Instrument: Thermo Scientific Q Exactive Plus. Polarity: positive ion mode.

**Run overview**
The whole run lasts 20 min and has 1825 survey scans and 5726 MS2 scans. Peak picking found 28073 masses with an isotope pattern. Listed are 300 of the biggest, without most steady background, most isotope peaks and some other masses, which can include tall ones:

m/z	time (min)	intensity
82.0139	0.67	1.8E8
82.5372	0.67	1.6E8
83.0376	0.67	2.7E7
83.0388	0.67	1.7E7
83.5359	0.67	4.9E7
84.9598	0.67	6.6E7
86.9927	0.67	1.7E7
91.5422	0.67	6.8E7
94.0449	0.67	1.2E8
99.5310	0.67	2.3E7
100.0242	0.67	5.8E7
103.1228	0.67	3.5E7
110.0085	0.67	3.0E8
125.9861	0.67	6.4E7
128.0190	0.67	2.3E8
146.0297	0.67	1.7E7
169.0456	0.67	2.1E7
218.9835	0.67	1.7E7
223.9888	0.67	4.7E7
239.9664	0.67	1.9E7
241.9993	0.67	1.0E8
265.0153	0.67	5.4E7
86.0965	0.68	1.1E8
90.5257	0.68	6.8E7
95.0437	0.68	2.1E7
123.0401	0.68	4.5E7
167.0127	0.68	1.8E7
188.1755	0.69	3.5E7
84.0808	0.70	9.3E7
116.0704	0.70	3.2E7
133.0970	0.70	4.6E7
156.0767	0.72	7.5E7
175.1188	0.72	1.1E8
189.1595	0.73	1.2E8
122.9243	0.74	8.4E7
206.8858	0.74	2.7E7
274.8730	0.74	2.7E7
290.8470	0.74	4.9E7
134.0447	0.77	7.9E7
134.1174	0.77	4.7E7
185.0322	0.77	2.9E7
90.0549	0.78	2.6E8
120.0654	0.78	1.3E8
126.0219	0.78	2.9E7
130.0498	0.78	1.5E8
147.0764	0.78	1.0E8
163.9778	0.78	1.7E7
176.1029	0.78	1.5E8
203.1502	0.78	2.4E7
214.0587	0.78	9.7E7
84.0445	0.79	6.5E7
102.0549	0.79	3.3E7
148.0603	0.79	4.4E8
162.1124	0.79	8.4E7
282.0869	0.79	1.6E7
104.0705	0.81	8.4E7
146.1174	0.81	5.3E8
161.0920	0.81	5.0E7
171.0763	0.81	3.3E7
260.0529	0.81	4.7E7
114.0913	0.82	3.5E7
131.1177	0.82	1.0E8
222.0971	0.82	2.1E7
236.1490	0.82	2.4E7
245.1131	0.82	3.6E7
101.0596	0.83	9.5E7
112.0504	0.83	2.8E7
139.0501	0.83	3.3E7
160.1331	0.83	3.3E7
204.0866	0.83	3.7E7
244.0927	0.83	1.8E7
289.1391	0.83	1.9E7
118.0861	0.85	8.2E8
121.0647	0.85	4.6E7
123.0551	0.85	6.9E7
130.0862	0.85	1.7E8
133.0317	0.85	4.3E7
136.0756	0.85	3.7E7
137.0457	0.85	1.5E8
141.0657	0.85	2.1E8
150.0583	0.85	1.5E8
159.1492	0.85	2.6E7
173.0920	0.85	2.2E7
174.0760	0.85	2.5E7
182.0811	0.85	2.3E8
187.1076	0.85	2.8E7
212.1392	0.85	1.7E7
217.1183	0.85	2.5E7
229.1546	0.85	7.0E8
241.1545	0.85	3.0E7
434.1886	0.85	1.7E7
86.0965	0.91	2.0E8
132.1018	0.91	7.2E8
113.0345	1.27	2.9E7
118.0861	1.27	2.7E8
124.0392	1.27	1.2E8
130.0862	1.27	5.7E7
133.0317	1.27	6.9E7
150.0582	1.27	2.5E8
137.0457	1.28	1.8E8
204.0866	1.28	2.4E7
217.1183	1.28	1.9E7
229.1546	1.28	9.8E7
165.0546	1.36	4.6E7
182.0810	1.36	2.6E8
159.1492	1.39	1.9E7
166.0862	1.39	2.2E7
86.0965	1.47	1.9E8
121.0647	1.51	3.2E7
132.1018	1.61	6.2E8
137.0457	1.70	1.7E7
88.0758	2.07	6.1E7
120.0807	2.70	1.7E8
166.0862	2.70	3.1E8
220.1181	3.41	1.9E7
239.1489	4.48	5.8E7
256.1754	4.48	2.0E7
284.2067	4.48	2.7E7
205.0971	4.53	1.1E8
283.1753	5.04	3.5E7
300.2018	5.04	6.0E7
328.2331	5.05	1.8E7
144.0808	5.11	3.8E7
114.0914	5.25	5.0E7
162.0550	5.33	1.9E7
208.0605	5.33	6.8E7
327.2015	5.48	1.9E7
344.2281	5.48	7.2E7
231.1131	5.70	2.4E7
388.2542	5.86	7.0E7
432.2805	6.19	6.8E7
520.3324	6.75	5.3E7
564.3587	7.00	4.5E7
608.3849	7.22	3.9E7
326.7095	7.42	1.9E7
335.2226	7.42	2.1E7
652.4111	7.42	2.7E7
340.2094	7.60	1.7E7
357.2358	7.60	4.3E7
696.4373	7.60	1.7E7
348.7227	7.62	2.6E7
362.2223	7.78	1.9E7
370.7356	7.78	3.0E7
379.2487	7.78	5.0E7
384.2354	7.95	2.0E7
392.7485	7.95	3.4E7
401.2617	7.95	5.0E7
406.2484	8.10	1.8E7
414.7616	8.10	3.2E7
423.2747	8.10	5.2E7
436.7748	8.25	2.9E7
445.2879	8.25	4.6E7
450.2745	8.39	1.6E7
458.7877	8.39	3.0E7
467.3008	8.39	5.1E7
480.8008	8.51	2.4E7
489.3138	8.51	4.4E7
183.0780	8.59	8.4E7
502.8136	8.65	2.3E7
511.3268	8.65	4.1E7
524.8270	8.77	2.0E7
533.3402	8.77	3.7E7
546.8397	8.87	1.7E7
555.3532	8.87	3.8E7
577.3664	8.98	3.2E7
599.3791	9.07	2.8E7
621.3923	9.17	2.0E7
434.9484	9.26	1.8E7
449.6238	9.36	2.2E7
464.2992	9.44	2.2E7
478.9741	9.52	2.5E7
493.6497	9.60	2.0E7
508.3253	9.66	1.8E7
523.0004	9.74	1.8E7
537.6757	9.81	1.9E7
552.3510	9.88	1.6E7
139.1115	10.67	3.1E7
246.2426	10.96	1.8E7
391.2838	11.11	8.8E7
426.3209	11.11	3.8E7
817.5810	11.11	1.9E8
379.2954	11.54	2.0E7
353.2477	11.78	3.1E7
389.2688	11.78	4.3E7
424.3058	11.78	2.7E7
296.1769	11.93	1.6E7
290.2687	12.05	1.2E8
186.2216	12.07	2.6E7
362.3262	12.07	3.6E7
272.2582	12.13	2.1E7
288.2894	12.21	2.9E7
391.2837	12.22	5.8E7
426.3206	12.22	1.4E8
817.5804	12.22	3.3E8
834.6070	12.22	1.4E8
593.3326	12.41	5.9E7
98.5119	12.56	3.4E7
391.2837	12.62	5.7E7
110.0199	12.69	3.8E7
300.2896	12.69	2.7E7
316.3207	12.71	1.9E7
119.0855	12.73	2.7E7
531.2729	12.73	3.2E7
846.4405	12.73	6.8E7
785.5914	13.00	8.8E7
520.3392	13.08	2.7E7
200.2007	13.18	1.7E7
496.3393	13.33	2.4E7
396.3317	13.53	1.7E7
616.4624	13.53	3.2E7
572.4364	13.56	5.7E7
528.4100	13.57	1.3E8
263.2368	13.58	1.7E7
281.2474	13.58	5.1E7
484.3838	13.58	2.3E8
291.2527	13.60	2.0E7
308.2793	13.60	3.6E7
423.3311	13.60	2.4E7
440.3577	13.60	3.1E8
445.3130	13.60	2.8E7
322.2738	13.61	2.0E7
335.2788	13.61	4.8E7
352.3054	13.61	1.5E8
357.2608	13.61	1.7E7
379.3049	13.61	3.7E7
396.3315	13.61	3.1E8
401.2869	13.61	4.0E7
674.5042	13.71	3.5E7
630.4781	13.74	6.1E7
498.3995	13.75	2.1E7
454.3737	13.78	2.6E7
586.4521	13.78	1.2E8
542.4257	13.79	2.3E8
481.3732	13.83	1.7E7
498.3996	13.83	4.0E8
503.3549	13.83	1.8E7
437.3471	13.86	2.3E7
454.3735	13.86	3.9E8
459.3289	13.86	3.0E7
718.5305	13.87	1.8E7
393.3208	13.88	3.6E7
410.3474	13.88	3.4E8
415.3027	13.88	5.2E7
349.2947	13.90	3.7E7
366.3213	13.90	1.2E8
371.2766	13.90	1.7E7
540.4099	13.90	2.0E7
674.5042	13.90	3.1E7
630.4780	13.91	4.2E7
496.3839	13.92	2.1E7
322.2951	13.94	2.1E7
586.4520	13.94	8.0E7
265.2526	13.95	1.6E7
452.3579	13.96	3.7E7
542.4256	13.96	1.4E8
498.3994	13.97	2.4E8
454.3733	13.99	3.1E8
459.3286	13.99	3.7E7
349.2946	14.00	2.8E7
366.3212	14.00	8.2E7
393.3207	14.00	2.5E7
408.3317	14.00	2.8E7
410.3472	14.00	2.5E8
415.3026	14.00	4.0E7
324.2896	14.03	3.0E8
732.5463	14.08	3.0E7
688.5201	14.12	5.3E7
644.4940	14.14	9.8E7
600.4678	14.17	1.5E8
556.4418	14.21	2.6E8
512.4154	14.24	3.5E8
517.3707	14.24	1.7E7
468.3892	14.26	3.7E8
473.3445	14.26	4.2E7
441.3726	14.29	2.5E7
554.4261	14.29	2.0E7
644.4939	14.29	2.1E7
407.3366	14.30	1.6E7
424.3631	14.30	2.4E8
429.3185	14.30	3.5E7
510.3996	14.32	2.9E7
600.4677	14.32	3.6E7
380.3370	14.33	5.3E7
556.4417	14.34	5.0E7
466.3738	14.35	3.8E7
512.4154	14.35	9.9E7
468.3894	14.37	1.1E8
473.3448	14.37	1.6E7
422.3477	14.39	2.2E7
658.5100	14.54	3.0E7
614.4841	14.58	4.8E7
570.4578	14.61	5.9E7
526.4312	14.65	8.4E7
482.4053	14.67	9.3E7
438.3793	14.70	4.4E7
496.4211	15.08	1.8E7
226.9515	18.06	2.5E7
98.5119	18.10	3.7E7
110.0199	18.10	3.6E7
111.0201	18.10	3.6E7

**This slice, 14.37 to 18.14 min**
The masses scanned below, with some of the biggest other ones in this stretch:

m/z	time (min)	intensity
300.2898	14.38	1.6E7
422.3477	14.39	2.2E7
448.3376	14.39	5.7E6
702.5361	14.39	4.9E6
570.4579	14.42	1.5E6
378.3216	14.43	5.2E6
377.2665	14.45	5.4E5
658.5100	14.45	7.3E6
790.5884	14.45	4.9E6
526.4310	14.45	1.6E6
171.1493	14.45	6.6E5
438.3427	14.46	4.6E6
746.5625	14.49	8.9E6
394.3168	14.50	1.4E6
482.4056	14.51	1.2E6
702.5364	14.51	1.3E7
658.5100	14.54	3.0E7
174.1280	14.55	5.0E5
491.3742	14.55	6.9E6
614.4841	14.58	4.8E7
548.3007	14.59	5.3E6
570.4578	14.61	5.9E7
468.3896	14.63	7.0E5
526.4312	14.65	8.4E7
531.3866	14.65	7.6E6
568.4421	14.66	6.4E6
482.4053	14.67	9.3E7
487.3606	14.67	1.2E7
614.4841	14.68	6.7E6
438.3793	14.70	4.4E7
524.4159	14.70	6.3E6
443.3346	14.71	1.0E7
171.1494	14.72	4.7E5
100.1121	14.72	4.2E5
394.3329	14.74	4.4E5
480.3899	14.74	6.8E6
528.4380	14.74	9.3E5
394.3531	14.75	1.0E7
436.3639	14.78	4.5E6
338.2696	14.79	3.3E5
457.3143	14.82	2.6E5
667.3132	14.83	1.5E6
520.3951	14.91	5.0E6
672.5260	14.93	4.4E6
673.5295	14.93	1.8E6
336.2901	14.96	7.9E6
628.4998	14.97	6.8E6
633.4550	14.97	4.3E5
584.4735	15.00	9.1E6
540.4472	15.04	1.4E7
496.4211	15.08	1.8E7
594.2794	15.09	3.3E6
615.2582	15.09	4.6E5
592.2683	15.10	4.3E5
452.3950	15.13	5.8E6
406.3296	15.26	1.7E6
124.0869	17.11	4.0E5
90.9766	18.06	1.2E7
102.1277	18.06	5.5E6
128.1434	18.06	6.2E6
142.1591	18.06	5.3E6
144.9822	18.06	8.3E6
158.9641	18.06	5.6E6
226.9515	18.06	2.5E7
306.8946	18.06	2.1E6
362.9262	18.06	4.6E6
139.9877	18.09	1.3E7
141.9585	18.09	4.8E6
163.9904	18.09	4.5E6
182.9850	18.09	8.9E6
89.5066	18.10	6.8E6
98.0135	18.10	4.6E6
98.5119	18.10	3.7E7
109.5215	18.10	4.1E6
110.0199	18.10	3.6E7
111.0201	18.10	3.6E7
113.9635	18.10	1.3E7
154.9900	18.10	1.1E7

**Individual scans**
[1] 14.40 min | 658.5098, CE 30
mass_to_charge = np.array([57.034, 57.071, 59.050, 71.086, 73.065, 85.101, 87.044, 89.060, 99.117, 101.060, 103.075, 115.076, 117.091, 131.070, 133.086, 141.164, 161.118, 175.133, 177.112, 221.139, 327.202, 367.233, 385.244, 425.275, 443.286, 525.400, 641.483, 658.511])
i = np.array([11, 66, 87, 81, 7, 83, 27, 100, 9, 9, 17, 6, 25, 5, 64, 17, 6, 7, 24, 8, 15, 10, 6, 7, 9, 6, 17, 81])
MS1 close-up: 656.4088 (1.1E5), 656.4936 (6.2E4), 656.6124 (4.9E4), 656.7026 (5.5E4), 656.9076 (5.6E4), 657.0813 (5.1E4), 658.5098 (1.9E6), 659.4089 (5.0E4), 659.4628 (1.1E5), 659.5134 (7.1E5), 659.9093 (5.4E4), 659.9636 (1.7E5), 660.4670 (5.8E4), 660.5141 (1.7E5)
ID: Ion C33H72NO11+, likely [M+NH4]+ of C33H68O11; structure open.
Peak assignments:
- 57.034 C3H5O+
- 57.071 C4H9+
- 59.050 C3H7O+
- 71.086 C5H11+
- 73.065 C4H9O+
- 85.101 C6H13+
- 87.044 C4H7O2+
- 89.060 C4H9O2+
- 99.117 C7H15+
- 101.060 C5H9O2+
- 103.075 C5H11O2+
- 115.076 C6H11O2+
- 117.091 C6H13O2+
- 131.070 C6H11O3+
- 141.164 C10H21+
- 161.118 C8H17O3+
- 175.133 C9H19O3+
- 177.112 C8H17O4+
- 221.139 C10H21O5+
- 327.202 C14H31O8+
- 385.244 C17H37O9+
- 443.286 C20H43O10+
- 525.400 C27H57O9+
- 641.483 C33H69O11+
- 658.511 precursor
Ranked candidates for C33H68O11 [M+NH4]+:
- CCCCCCCCCCOCC(C)OCC(C)OCC(C)OCCOCCOCCOCCOCCOCCOCCO: 0.49
- something else: 0.51

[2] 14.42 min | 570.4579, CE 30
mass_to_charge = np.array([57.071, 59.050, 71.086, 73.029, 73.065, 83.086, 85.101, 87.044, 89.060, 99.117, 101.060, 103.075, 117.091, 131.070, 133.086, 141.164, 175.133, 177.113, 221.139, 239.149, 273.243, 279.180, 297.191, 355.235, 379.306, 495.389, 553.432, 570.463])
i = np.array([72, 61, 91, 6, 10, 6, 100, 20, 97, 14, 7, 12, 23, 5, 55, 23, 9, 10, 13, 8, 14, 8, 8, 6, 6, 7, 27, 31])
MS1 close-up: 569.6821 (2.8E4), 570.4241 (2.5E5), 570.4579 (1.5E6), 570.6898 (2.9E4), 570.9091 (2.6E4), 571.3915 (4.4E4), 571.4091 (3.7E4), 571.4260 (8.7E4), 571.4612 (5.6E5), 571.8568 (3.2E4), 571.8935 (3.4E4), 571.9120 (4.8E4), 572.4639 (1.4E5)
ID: Ion C29H64NO9+, likely [M+NH4]+ of C29H60O9; structure open. Class: Organooxygen compounds.
Peak assignments:
- 57.071 C4H9+
- 59.050 C3H7O+
- 71.086 C5H11+
- 73.029 C3H5O2+
- 73.065 C4H9O+
- 83.086 C6H11+
- 85.101 C6H13+
- 87.044 C4H7O2+
- 89.060 C4H9O2+
- 99.117 C7H15+
- 101.060 C5H9O2+
- 103.075 C5H11O2+
- 117.091 C6H13O2+
- 131.070 C6H11O3+
- 141.164 C10H21+
- 175.133 C9H19O3+
- 177.113 C8H17O4+
- 221.139 C10H21O5+
- 239.149 C10H23O6+
- 273.243 C16H33O3+
- 279.180 C13H27O6+
- 297.191 C13H29O7+
- 379.306 C20H43O6+
- 495.389 C26H55O8+
- 553.432 C29H61O9+
- 570.463 precursor
Ranked candidates for C29H60O9 [M+NH4]+:
- CCCCCCCCCCOCC(C)OCC(C)OCC(C)OCCOCCOCCOCCOCCO (in silico): 0.21
- something else: 0.79

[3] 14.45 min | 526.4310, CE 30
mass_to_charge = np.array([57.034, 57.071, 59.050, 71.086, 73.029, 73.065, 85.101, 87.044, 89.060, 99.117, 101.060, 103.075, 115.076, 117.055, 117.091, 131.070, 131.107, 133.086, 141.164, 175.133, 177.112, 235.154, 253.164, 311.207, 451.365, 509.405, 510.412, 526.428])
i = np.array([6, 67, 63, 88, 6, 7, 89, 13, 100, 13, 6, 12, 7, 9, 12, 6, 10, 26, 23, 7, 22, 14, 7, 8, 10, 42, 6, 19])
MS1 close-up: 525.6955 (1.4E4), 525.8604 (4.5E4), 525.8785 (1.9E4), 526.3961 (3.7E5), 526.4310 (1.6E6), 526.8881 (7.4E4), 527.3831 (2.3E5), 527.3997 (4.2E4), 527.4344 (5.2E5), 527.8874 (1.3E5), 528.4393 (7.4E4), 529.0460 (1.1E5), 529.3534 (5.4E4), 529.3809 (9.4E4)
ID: Ion C27H60NO8+, likely [M+NH4]+ of C27H56O8; structure open.
Peak assignments:
- 57.034 C3H5O+
- 57.071 C4H9+
- 59.050 C3H7O+
- 71.086 C5H11+
- 73.029 C3H5O2+
- 73.065 C4H9O+
- 85.101 C6H13+
- 87.044 C4H7O2+
- 99.117 C7H15+
- 101.060 C5H9O2+
- 103.075 C5H11O2+
- 115.076 C6H11O2+
- 117.055 C5H9O3+
- 117.091 C6H13O2+
- 131.070 C6H11O3+
- 131.107 C7H15O2+
- 141.164 C10H21+
- 175.133 C9H19O3+
- 235.154 C11H23O5+
- 253.164 C11H25O6+
- 311.207 C14H31O7+
- 451.365 C24H51O7+
- 509.405 C27H57O8+
- 526.428 precursor
Ranked candidates for C27H56O8 [M+NH4]+:
- CCCCCCCCCCOCC(C)OCC(C)OCC(C)OCCOCCOCCOCCO (in silico): 0.18
- something else: 0.82

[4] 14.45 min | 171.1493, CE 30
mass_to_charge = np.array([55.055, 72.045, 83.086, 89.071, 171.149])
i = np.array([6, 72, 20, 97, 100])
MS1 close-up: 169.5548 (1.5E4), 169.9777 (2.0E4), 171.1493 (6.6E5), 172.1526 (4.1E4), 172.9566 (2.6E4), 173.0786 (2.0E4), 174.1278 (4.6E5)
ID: Ion C9H19N2O+, likely [M+H]+ of C9H18N2O; structure open.
Peak assignments:
- 55.055 C4H7+
- 72.045 C3H6NO+
- 83.086 C6H11+
- 89.071 C3H9N2O+
- 171.149 precursor
Ranked candidates for C9H18N2O [M+H]+:
- 3-Cyclohexyl-1,1-dimethylurea, CN(C)C(=O)NC1CCCCC1: 0.28
- something else: 0.72

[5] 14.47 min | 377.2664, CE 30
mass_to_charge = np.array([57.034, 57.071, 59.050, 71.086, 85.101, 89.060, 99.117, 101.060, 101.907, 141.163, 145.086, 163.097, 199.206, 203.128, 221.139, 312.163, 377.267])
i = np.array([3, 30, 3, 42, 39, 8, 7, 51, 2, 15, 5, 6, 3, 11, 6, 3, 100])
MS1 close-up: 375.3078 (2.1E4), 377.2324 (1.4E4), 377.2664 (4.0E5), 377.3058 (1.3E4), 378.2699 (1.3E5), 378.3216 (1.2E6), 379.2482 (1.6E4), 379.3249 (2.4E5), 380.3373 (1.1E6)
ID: Probably MG 18:2, C21H38O4, as [M+Na]+. This ion alone may not settle the call.
Peak assignments:
- 57.034 C3H5O+
- 57.071 C4H9+
- 59.050 C3H7O+
- 71.086 C5H11+
- 85.101 C6H13+
- 99.117 C7H15+
- 101.060 C5H9O2+
- 141.163 C10H21+
- 145.086 C7H13O3+
- 163.097 C7H15O4+
- 199.206 C13H27O+
- 203.128 C10H19O4+
- 377.267 precursor

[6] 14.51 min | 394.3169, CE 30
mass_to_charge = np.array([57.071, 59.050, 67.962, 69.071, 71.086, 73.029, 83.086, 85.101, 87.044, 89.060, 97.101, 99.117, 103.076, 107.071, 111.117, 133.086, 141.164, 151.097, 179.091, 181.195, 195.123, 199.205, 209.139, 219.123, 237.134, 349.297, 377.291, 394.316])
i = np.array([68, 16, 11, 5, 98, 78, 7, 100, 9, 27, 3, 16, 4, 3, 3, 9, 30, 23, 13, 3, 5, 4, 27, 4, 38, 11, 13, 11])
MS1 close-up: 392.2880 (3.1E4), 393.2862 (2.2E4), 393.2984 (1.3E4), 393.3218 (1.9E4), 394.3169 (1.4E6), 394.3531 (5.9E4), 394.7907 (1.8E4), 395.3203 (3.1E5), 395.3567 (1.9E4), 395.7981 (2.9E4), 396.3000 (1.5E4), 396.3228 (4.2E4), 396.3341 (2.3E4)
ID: Ion C20H44NO6+, likely [M+NH4]+ of C20H40O6; structure open.
Peak assignments:
- 57.071 C4H9+
- 59.050 C3H7O+
- 69.071 C5H9+
- 71.086 C5H11+
- 73.029 C3H5O2+
- 83.086 C6H11+
- 85.101 C6H13+
- 87.044 C4H7O2+
- 89.060 C4H9O2+
- 99.117 C7H15+
- 141.164 C10H21+
- 151.097 C6H15O4+
- 179.091 C7H15O5+
- 195.123 C8H19O5+
- 209.139 C9H21O5+
- 237.134 C10H21O6+
- 377.291 C20H41O6+
- 394.316 precursor

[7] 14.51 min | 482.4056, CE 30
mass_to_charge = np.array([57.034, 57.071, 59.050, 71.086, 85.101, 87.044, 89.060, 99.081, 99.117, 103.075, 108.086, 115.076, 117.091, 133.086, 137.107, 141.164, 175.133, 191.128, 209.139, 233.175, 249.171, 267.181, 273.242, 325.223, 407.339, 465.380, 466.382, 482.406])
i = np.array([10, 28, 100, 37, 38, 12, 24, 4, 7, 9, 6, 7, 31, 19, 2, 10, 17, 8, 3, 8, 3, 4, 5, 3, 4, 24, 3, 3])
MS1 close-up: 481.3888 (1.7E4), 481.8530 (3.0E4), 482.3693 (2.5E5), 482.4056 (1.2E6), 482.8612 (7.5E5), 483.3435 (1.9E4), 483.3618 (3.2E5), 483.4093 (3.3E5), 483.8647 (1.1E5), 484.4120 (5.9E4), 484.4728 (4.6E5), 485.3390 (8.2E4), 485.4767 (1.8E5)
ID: Ion C25H56NO7+, likely [M+NH4]+ of C25H52O7; structure open. Class: Organooxygen compounds.
Peak assignments:
- 57.034 C3H5O+
- 57.071 C4H9+
- 59.050 C3H7O+
- 71.086 C5H11+
- 85.101 C6H13+
- 87.044 C4H7O2+
- 99.117 C7H15+
- 103.075 C5H11O2+
- 115.076 C6H11O2+
- 117.091 C6H13O2+
- 141.164 C10H21+
- 175.133 C9H19O3+
- 191.128 C9H19O4+
- 233.175 C12H25O4+
- 267.181 C12H27O6+
- 465.380 C25H53O7+
- 482.406 precursor
Ranked candidates for C25H52O7 [M+NH4]+:
- CCCCCCCCCCOCC(C)OCC(C)OCC(C)OCCOCCOCCO (in silico): 0.21
- CCCCCCCCCCCCCOCCOCCOCCOCCOCCOCCO: 0.03
- something else: 0.76

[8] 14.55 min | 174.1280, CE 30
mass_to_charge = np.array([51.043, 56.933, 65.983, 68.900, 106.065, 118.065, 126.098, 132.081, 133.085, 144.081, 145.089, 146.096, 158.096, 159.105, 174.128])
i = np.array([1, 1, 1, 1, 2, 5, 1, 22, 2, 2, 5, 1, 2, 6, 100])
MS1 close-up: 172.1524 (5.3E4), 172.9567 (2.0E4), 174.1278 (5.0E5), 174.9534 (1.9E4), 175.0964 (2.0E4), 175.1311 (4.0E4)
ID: Likely 2,2,4-Trimethyl-1,2-dihydroquinoline, CC1=CC(C)(C)Nc2ccccc21 or a close isomer (C12H15N, [M+H]+). Class: Quinolines and derivatives.
Peak assignments:
- 106.065 C7H8N+
- 118.065 C8H8N+
- 132.081 C9H10N+
- 144.081 C10H10N+
- 145.089 C10H11N+•
- 146.096 C10H12N+
- 158.096 C11H12N+
- 159.105 C11H13N+•
- 174.128 precursor
Ranked candidates for C12H15N [M+H]+:
- 2,2,4-Trimethyl-1,2-dihydroquinoline, CC1=CC(C)(C)Nc2ccccc21: 0.43
- something else: 0.57

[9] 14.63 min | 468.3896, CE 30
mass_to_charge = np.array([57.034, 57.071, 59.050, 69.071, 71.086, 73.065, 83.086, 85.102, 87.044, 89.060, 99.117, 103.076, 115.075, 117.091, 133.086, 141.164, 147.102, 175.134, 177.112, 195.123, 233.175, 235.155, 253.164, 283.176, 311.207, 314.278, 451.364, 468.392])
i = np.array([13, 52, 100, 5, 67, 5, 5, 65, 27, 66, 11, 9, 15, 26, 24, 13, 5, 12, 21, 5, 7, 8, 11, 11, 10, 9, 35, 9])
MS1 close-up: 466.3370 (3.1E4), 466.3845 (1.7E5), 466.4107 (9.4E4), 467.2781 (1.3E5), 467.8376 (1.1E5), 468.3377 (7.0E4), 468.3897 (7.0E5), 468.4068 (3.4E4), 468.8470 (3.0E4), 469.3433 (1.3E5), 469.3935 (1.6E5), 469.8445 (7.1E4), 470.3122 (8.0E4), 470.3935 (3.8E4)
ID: Ion C24H54NO7+, likely [M+NH4]+ of C24H50O7; structure open.
Peak assignments:
- 57.034 C3H5O+
- 57.071 C4H9+
- 59.050 C3H7O+
- 69.071 C5H9+
- 71.086 C5H11+
- 73.065 C4H9O+
- 83.086 C6H11+
- 85.102 C6H13+
- 87.044 C4H7O2+
- 99.117 C7H15+
- 103.076 C5H11O2+
- 115.075 C6H11O2+
- 117.091 C6H13O2+
- 141.164 C10H21+
- 147.102 C7H15O3+
- 175.134 C9H19O3+
- 195.123 C8H19O5+
- 233.175 C12H25O4+
- 235.155 C11H23O5+
- 253.164 C11H25O6+
- 283.176 C12H27O7+
- 311.207 C14H31O7+
- 451.364 C24H51O7+
- 468.392 precursor
Ranked candidates for C24H50O7 [M+NH4]+:
- CCCCCCCCCCOCC(C)OCC(C)OCCOCCOCCOCCO (in silico): 0.17
- something else: 0.83

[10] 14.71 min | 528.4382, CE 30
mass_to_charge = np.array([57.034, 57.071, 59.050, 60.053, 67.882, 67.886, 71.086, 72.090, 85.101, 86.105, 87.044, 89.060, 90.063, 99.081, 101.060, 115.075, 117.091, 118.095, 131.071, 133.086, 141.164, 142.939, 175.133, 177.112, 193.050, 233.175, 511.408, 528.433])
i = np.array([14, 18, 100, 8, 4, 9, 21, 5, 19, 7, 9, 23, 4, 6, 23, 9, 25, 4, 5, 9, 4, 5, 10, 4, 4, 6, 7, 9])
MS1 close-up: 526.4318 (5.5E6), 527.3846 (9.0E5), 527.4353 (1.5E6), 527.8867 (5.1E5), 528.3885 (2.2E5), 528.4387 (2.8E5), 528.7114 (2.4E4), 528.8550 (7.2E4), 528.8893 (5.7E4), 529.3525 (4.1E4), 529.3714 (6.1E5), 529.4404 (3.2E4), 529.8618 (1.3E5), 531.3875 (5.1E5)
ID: Ion C27H60NO8+, likely [M+NH4]+ of C27H56O8; structure open. What was isolated is the M+2 isotope of that ion. The spectrum may be mixed.

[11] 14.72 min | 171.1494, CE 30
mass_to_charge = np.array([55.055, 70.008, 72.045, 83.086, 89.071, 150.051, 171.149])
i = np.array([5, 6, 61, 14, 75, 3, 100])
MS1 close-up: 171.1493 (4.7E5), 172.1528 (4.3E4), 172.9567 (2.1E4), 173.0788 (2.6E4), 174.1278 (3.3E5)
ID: Ion C9H19N2O+, likely [M+H]+ of C9H18N2O; structure open.
Peak assignments:
- 55.055 C4H7+
- 72.045 C3H6NO+
- 83.086 C6H11+
- 89.071 C3H9N2O+
- 171.149 precursor
Ranked candidates for C9H18N2O [M+H]+:
- 3-Cyclohexyl-1,1-dimethylurea, CN(C)C(=O)NC1CCCCC1: 0.28
- something else: 0.72

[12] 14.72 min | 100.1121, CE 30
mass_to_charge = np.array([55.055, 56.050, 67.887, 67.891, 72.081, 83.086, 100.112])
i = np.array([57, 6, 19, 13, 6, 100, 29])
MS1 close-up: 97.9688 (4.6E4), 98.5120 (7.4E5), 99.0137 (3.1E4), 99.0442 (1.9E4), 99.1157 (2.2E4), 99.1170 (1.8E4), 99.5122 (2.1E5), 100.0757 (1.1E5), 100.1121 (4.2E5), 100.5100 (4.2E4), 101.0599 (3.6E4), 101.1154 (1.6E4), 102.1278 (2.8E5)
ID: Composition C6H14N+; not identified further.
Peak assignments:
- 55.055 C4H7+
- 56.050 C3H6N+
- 72.081 C4H10N+
- 83.086 C6H11+
- 100.112 precursor

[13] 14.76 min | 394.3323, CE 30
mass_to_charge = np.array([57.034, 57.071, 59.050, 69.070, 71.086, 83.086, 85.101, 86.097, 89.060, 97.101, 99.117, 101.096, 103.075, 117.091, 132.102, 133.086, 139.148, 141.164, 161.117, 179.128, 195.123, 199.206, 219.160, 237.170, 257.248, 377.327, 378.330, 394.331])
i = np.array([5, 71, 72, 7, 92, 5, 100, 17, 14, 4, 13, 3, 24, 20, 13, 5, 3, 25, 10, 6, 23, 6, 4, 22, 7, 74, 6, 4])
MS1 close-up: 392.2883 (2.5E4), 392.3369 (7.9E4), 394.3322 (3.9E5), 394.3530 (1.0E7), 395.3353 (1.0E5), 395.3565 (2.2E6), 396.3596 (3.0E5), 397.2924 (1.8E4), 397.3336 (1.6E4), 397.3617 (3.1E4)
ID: Tentative composition C24H44NO3+. The spectrum may be mixed.
Peak assignments:
- 57.034 C3H5O+
- 57.071 C4H9+
- 59.050 C3H7O+
- 69.070 C5H9+
- 71.086 C5H11+
- 83.086 C6H11+
- 85.101 C6H13+
- 86.097 C5H12N+
- 97.101 C7H13+
- 99.117 C7H15+
- 103.075 C5H11O2+
- 117.091 C6H13O2+
- 132.102 C6H14NO2+
- 141.164 C10H21+
- 161.117 C8H17O3+
- 199.206 C13H27O+
- 257.248 C16H33O2+
- 394.331 precursor

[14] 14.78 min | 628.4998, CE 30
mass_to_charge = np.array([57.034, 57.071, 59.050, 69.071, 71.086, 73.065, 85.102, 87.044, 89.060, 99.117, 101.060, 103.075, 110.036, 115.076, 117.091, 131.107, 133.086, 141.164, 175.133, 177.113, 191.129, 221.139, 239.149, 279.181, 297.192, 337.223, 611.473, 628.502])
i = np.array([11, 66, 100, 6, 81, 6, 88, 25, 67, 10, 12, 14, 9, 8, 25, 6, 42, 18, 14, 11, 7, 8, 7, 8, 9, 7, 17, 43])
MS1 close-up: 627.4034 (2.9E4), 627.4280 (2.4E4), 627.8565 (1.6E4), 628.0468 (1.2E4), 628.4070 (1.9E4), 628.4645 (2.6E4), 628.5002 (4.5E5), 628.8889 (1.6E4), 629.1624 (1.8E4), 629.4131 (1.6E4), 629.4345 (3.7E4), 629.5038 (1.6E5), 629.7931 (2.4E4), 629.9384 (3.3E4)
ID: Ion C32H70NO10+, likely [M+NH4]+ of C32H66O10; structure open.
Peak assignments:
- 57.034 C3H5O+
- 57.071 C4H9+
- 59.050 C3H7O+
- 69.071 C5H9+
- 71.086 C5H11+
- 73.065 C4H9O+
- 85.102 C6H13+
- 87.044 C4H7O2+
- 89.060 C4H9O2+
- 99.117 C7H15+
- 101.060 C5H9O2+
- 103.075 C5H11O2+
- 115.076 C6H11O2+
- 117.091 C6H13O2+
- 131.107 C7H15O2+
- 141.164 C10H21+
- 175.133 C9H19O3+
- 191.129 C9H19O4+
- 239.149 C10H23O6+
- 279.181 C13H27O6+
- 337.223 C16H33O7+
- 611.473 C32H67O10+
- 628.502 precursor
Ranked candidates for C32H66O10 [M+NH4]+:
- CCCCCCCCCCOCC(C)OCC(C)OCC(C)OCC(C)OCCOCCOCCOCCOCCO (in silico): 0.17
- something else: 0.83

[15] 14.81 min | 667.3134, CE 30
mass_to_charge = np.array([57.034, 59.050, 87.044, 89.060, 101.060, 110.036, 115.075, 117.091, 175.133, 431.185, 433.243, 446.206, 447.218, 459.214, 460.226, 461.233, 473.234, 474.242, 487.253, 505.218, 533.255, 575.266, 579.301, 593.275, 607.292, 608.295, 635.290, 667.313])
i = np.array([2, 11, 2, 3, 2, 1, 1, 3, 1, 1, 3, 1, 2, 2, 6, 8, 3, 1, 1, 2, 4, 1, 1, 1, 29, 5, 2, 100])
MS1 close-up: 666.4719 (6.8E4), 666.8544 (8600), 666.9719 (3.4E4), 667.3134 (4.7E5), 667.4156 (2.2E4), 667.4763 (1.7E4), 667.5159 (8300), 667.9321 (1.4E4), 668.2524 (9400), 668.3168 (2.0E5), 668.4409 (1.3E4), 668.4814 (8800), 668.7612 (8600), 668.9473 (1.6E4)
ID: Tentative composition C38H43N4O7+. Class: Tetrapyrroles and derivatives.
Peak assignments:
- 57.034 C3H5O+
- 59.050 C3H7O+
- 87.044 C4H7O2+
- 101.060 C5H9O2+
- 115.075 C6H11O2+
- 117.091 C6H13O2+
- 175.133 C9H19O3+
- 433.243 C22H33N4O5+
- 446.206 C26H28N3O4+
- 459.214 C24H31N2O7+
- 575.266 C35H35N4O4+
- 593.275 C35H37N4O5+
- 607.292 C36H39N4O5+
- 667.313 precursor

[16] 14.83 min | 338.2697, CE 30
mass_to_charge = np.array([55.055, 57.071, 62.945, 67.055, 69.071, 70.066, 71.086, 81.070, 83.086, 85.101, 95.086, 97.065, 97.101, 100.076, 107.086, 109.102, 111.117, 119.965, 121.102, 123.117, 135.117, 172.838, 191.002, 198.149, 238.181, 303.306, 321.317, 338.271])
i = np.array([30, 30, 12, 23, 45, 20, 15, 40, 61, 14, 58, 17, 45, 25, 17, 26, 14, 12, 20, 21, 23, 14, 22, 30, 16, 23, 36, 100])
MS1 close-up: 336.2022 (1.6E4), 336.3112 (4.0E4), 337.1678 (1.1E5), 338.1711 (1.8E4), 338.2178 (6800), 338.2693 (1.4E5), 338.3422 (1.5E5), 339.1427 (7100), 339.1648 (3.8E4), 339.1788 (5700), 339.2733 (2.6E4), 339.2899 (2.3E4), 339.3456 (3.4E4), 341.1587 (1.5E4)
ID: Formula candidates: C20H36NO3+ 0.63. If right, neutral C20H35NO3, [M+H]+. If C20H36NO3+: assigned product ions: 238.181 C14H24NO2+, 198.149 C11H20NO2+, 135.117 C10H15+, 123.117 C9H15+, 121.102 C9H13+, 111.117 C8H15+, 109.102 C8H13+, 107.086 C8H11+, 100.076 C5H10NO+, 97.101 C7H13+, 97.065 C6H9O+, 95.086 C7H11+, 85.101 C6H13+, 83.086 C6H11+, 81.070 C6H9+, 71.086 C5H11+, 70.066 C4H8N+, 69.071 C5H9+, 67.055 C5H7+, 57.071 C4H9+, 55.055 C4H7+. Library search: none. The spectrum may be mixed.

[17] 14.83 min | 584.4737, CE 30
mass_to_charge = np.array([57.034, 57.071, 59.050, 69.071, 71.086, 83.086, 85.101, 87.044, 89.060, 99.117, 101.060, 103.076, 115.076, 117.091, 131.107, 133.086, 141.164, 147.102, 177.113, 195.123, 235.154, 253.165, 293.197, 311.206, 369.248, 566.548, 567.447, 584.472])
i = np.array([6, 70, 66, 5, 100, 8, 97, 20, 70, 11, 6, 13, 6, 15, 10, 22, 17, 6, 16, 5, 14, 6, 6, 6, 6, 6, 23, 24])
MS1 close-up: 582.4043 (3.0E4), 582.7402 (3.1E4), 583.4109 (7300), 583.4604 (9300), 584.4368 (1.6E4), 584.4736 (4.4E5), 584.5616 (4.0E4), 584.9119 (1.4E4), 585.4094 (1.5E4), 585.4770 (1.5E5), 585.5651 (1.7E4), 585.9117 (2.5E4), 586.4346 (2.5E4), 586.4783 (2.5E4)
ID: Ion C30H66NO9+, likely [M+NH4]+ of C30H62O9; structure open.
Peak assignments:
- 57.034 C3H5O+
- 57.071 C4H9+
- 59.050 C3H7O+
- 69.071 C5H9+
- 71.086 C5H11+
- 83.086 C6H11+
- 85.101 C6H13+
- 87.044 C4H7O2+
- 89.060 C4H9O2+
- 99.117 C7H15+
- 101.060 C5H9O2+
- 103.076 C5H11O2+
- 115.076 C6H11O2+
- 117.091 C6H13O2+
- 131.107 C7H15O2+
- 141.164 C10H21+
- 147.102 C7H15O3+
- 177.113 C8H17O4+
- 195.123 C8H19O5+
- 235.154 C11H23O5+
- 253.165 C11H25O6+
- 293.197 C14H29O6+
- 311.206 C14H31O7+
- 369.248 C17H37O8+
- 567.447 C30H63O9+
- 584.472 precursor
Ranked candidates for C30H62O9 [M+NH4]+:
- CCCCCCCCCCOCC(C)OCC(C)OCC(C)OCC(C)OCCOCCOCCOCCO (in silico): 0.22
- something else: 0.78

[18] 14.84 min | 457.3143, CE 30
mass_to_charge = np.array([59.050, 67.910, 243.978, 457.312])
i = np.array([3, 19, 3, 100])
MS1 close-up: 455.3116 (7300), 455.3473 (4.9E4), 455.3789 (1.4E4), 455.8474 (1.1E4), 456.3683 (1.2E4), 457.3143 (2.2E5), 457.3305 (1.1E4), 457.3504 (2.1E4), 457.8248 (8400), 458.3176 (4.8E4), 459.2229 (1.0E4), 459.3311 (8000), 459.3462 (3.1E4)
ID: Tentative composition C23H46NaO7+. This ion alone may not settle the call.

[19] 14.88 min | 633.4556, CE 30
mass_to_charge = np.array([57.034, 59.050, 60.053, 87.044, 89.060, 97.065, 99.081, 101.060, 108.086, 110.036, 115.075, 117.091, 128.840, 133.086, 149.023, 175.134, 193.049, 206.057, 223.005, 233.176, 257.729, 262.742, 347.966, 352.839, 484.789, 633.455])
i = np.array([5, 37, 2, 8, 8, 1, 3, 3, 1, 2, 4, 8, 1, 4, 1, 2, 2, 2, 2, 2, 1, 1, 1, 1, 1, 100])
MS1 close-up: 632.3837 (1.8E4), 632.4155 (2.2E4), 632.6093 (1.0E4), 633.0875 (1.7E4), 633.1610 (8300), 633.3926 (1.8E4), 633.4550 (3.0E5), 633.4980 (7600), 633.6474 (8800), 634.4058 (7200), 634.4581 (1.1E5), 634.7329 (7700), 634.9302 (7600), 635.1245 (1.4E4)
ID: Comes out with scan 14, and together they fit one molecule, C32H66O10, as [M+NH4]+ there and [M+Na]+ here. So this ion is probably C32H66NaO10+.
Peak assignments:
- 57.034 C3H5O+
- 59.050 C3H7O+
- 87.044 C4H7O2+
- 89.060 C4H9O2+
- 99.081 C6H11O+
- 101.060 C5H9O2+
- 115.075 C6H11O2+
- 117.091 C6H13O2+
- 175.134 C9H19O3+
- 193.049 C10H9O4+
- 633.455 precursor

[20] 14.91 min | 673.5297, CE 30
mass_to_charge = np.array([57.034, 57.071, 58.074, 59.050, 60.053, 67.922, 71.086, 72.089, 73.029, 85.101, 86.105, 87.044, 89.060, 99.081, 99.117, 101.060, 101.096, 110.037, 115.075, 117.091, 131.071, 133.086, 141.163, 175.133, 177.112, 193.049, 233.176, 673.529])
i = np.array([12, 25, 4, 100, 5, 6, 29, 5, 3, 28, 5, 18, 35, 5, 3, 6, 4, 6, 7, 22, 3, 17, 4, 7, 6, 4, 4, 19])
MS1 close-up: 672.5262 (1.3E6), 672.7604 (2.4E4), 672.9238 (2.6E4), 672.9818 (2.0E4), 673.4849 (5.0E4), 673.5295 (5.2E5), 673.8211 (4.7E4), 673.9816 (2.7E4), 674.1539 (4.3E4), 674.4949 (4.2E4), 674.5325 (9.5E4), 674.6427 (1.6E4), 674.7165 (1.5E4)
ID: Ion C34H74NO11+, likely [M+NH4]+ of C34H70O11; structure open. What was isolated is the M+1 isotope of that ion.

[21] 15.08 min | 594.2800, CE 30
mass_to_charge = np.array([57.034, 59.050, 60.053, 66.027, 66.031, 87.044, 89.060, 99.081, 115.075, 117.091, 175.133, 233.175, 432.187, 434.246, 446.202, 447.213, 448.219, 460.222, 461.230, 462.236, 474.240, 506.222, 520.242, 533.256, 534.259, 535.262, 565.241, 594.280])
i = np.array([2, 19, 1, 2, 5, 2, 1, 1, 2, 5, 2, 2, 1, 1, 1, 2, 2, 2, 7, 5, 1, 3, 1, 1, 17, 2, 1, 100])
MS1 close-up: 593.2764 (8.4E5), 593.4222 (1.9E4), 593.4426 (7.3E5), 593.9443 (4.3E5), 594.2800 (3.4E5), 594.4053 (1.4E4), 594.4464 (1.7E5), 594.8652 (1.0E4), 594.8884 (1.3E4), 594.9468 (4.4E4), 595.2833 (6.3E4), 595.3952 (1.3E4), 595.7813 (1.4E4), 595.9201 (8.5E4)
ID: Precursor loses C2H4O2 to 534.259. Small ions: 117.091 C6H13O2+, 115.075 C6H11O2+, 99.081 C6H11O+, 87.044 C4H7O2+. Formula: undetermined. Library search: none. The spectrum may be mixed.

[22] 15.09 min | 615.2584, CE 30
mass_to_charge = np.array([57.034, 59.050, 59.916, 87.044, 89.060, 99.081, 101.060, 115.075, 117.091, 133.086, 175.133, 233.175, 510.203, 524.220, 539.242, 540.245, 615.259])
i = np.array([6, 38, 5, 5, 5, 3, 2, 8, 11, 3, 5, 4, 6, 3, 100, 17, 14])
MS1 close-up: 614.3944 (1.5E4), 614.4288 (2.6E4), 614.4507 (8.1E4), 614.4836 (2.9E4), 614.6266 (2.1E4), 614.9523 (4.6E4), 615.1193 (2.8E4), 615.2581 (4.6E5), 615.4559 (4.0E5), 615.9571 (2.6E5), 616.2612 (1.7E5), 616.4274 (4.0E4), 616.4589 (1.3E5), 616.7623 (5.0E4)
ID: Small ions: 117.091 C6H13O2+, 115.075 C6H11O2+, 87.044 C4H7O2+. Formula: undetermined. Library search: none. The spectrum may be mixed.

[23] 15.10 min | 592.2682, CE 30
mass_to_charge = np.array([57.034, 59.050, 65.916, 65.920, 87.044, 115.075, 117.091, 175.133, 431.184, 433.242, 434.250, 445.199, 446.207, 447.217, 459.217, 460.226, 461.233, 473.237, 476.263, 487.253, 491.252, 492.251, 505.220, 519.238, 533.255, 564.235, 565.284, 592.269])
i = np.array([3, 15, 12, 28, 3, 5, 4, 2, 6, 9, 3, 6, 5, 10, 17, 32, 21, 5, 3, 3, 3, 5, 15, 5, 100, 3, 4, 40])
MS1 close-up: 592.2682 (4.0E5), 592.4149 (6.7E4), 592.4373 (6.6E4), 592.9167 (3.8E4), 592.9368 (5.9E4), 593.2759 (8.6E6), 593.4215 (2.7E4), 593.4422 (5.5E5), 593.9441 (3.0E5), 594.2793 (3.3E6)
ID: Precursor loses C5H8O4 to 460.226. Small ions: 115.075 C6H11O2+, 59.050 C3H7O+. Formula: undetermined. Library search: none.

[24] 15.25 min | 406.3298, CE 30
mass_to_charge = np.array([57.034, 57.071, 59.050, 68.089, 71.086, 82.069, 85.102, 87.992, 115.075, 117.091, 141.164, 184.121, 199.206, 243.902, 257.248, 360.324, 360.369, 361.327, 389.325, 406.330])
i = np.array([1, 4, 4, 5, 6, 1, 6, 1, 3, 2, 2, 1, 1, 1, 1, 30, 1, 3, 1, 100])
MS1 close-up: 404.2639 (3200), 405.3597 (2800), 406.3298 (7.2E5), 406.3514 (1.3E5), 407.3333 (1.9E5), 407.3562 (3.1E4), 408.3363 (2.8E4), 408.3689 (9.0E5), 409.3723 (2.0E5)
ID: Precursor loses CH2O2 to 360.324. Small ions: 141.164 C10H21+, 117.091 C6H13O2+, 115.075 C6H11O2+, 85.102 C6H13+. Formula candidates: C23H45NNaO3+ 0.13. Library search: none.

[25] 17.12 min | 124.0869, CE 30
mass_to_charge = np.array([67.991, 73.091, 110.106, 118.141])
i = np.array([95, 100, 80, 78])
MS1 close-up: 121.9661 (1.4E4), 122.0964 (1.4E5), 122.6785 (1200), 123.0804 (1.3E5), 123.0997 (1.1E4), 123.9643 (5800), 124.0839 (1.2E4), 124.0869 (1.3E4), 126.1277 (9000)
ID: Tentative composition C6H10N3+. Much of the strong signal is not assigned to this ion. The spectrum may be mixed.

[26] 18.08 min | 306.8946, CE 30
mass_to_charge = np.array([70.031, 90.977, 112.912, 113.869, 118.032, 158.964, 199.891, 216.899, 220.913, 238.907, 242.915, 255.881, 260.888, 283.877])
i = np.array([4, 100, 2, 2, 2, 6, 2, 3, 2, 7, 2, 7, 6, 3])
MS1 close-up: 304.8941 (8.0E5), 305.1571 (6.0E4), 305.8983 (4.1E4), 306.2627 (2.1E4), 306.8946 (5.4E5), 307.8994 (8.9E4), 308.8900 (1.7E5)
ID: Likely inorganic or metal-containing ion.

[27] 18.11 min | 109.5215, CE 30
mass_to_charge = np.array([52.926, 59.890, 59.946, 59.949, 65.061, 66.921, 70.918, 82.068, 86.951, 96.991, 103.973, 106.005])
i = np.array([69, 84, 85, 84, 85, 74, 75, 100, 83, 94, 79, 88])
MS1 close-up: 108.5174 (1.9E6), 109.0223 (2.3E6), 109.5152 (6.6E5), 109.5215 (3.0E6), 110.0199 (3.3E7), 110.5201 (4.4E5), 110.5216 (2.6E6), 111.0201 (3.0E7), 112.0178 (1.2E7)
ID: Likely inorganic or metal-containing ion. The spectrum may be mixed.

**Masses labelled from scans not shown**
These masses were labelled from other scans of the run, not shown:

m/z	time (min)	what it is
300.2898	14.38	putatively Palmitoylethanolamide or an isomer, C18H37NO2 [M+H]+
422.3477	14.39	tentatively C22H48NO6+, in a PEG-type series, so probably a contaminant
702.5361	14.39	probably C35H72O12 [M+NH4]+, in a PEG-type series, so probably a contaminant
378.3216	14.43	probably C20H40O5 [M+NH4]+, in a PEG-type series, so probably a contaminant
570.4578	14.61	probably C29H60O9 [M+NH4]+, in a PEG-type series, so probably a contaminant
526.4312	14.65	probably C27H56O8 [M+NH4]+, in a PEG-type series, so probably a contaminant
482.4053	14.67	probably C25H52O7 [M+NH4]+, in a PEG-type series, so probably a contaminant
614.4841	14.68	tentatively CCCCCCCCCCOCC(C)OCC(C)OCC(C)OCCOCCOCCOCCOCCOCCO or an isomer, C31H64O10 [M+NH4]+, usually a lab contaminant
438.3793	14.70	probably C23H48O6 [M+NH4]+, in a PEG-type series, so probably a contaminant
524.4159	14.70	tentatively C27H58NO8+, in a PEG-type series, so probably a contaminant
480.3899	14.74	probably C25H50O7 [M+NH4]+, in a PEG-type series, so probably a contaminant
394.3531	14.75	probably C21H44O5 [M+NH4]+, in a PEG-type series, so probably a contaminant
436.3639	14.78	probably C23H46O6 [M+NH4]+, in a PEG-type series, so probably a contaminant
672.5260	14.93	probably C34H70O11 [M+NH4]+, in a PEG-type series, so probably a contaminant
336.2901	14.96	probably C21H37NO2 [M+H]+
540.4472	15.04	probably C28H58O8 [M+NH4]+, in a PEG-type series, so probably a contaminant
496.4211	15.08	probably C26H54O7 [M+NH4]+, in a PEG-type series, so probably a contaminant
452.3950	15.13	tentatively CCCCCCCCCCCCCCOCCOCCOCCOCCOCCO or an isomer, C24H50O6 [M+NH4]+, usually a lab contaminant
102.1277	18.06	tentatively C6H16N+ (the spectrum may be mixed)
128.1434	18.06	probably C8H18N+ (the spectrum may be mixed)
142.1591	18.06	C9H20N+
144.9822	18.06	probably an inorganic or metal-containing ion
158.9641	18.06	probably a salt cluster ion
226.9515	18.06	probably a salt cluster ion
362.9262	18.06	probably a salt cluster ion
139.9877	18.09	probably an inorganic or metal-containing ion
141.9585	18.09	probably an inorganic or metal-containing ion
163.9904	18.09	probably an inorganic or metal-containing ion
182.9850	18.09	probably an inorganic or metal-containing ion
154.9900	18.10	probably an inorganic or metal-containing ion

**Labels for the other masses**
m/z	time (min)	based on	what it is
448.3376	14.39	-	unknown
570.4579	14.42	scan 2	probably C29H60O9 [M+NH4]+
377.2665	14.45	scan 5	likely MG 18:2, C21H38O4 [M+Na]+
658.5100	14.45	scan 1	probably C33H68O11 [M+NH4]+
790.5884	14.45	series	probably a PEG-type polymer or detergent, one of a series 44.026 Da apart in neutral mass
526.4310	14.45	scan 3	probably C27H56O8 [M+NH4]+
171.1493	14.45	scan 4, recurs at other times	probably C9H18N2O [M+H]+ (perhaps background, or a peak's tail)
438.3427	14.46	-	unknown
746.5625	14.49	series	probably a PEG-type polymer or detergent, one of a series 44.026 Da apart in neutral mass
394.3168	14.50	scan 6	probably C20H40O6 [M+NH4]+
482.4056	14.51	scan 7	probably C25H52O7 [M+NH4]+
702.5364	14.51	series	probably a PEG-type polymer or detergent, one of a series 44.026 Da apart in neutral mass
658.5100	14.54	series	probably a PEG-type polymer or detergent, one of a series 44.026 Da apart in neutral mass
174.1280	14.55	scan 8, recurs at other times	likely 2,2,4-Trimethyl-1,2-dihydroquinoline or an isomer, C12H15N [M+H]+, usually a lab contaminant (perhaps background, or a peak's tail)
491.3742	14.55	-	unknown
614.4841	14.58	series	probably a PEG-type polymer or detergent, one of a series 44.026 Da apart in neutral mass
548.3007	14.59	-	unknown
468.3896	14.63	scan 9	probably C24H50O7 [M+NH4]+
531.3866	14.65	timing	probably [M+Na]+ of the molecule that gives 526.4312 (C27H56O8), in a PEG-type series, so probably a contaminant
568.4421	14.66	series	probably a PEG-type polymer or detergent, one of a series 44.026 Da apart in neutral mass
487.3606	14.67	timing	probably [M+Na]+ of the molecule that gives 482.4053 (C25H52O7), in a PEG-type series, so probably a contaminant
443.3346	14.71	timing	probably [M+Na]+ of the molecule that gives 438.3793 (C23H48O6), in a PEG-type series, so probably a contaminant
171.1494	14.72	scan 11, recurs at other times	probably C9H18N2O [M+H]+ (perhaps background, or a peak's tail)
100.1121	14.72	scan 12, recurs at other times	C6H14N+ (perhaps background, or a peak's tail)
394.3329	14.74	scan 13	tentatively C24H44NO3+ (the spectrum may be mixed)
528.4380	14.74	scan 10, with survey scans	probably an isotope peak of 527.4349
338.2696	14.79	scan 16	unknown
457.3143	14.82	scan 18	tentatively C23H46NaO7+
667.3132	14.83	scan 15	tentatively C38H43N4O7+
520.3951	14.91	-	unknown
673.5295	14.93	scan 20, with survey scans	probably an isotope peak of 672.5260
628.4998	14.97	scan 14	probably C32H66O10 [M+NH4]+, in a PEG-type series, so probably a contaminant
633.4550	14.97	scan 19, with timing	probably [M+Na]+ of the molecule that gives 628.4998 (C32H66O10), in a PEG-type series, so probably a contaminant
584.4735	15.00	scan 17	probably C30H62O9 [M+NH4]+, in a PEG-type series, so probably a contaminant
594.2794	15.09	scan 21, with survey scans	probably an isotope peak of 593.2761
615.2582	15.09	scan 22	unknown
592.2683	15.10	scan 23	unknown
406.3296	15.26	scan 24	unknown
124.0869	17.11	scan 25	tentatively C6H10N3+ (the spectrum may be mixed)
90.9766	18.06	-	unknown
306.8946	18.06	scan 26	probably an inorganic or metal-containing ion
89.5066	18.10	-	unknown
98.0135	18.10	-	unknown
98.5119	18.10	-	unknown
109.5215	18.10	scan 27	probably an inorganic or metal-containing ion
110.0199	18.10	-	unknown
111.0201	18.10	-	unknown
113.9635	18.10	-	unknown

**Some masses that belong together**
- At 14.65 min, 2 masses probably come from one molecule, C27H56O8, in a PEG-type series, so probably a contaminant: 526.4312 [M+NH4]+ and 531.3866 [M+Na]+.
- At 14.67 min, 2 masses probably come from one molecule, C25H52O7, in a PEG-type series, so probably a contaminant: 482.4053 [M+NH4]+ and 487.3606 [M+Na]+.
- At 14.70 min, 2 masses probably come from one molecule, C23H48O6, in a PEG-type series, so probably a contaminant: 438.3793 [M+NH4]+ and 443.3346 [M+Na]+.
- At 14.97 min, 2 masses probably come from one molecule, C32H66O10, in a PEG-type series, so probably a contaminant: 628.4998 [M+NH4]+ and 633.4550 [M+Na]+.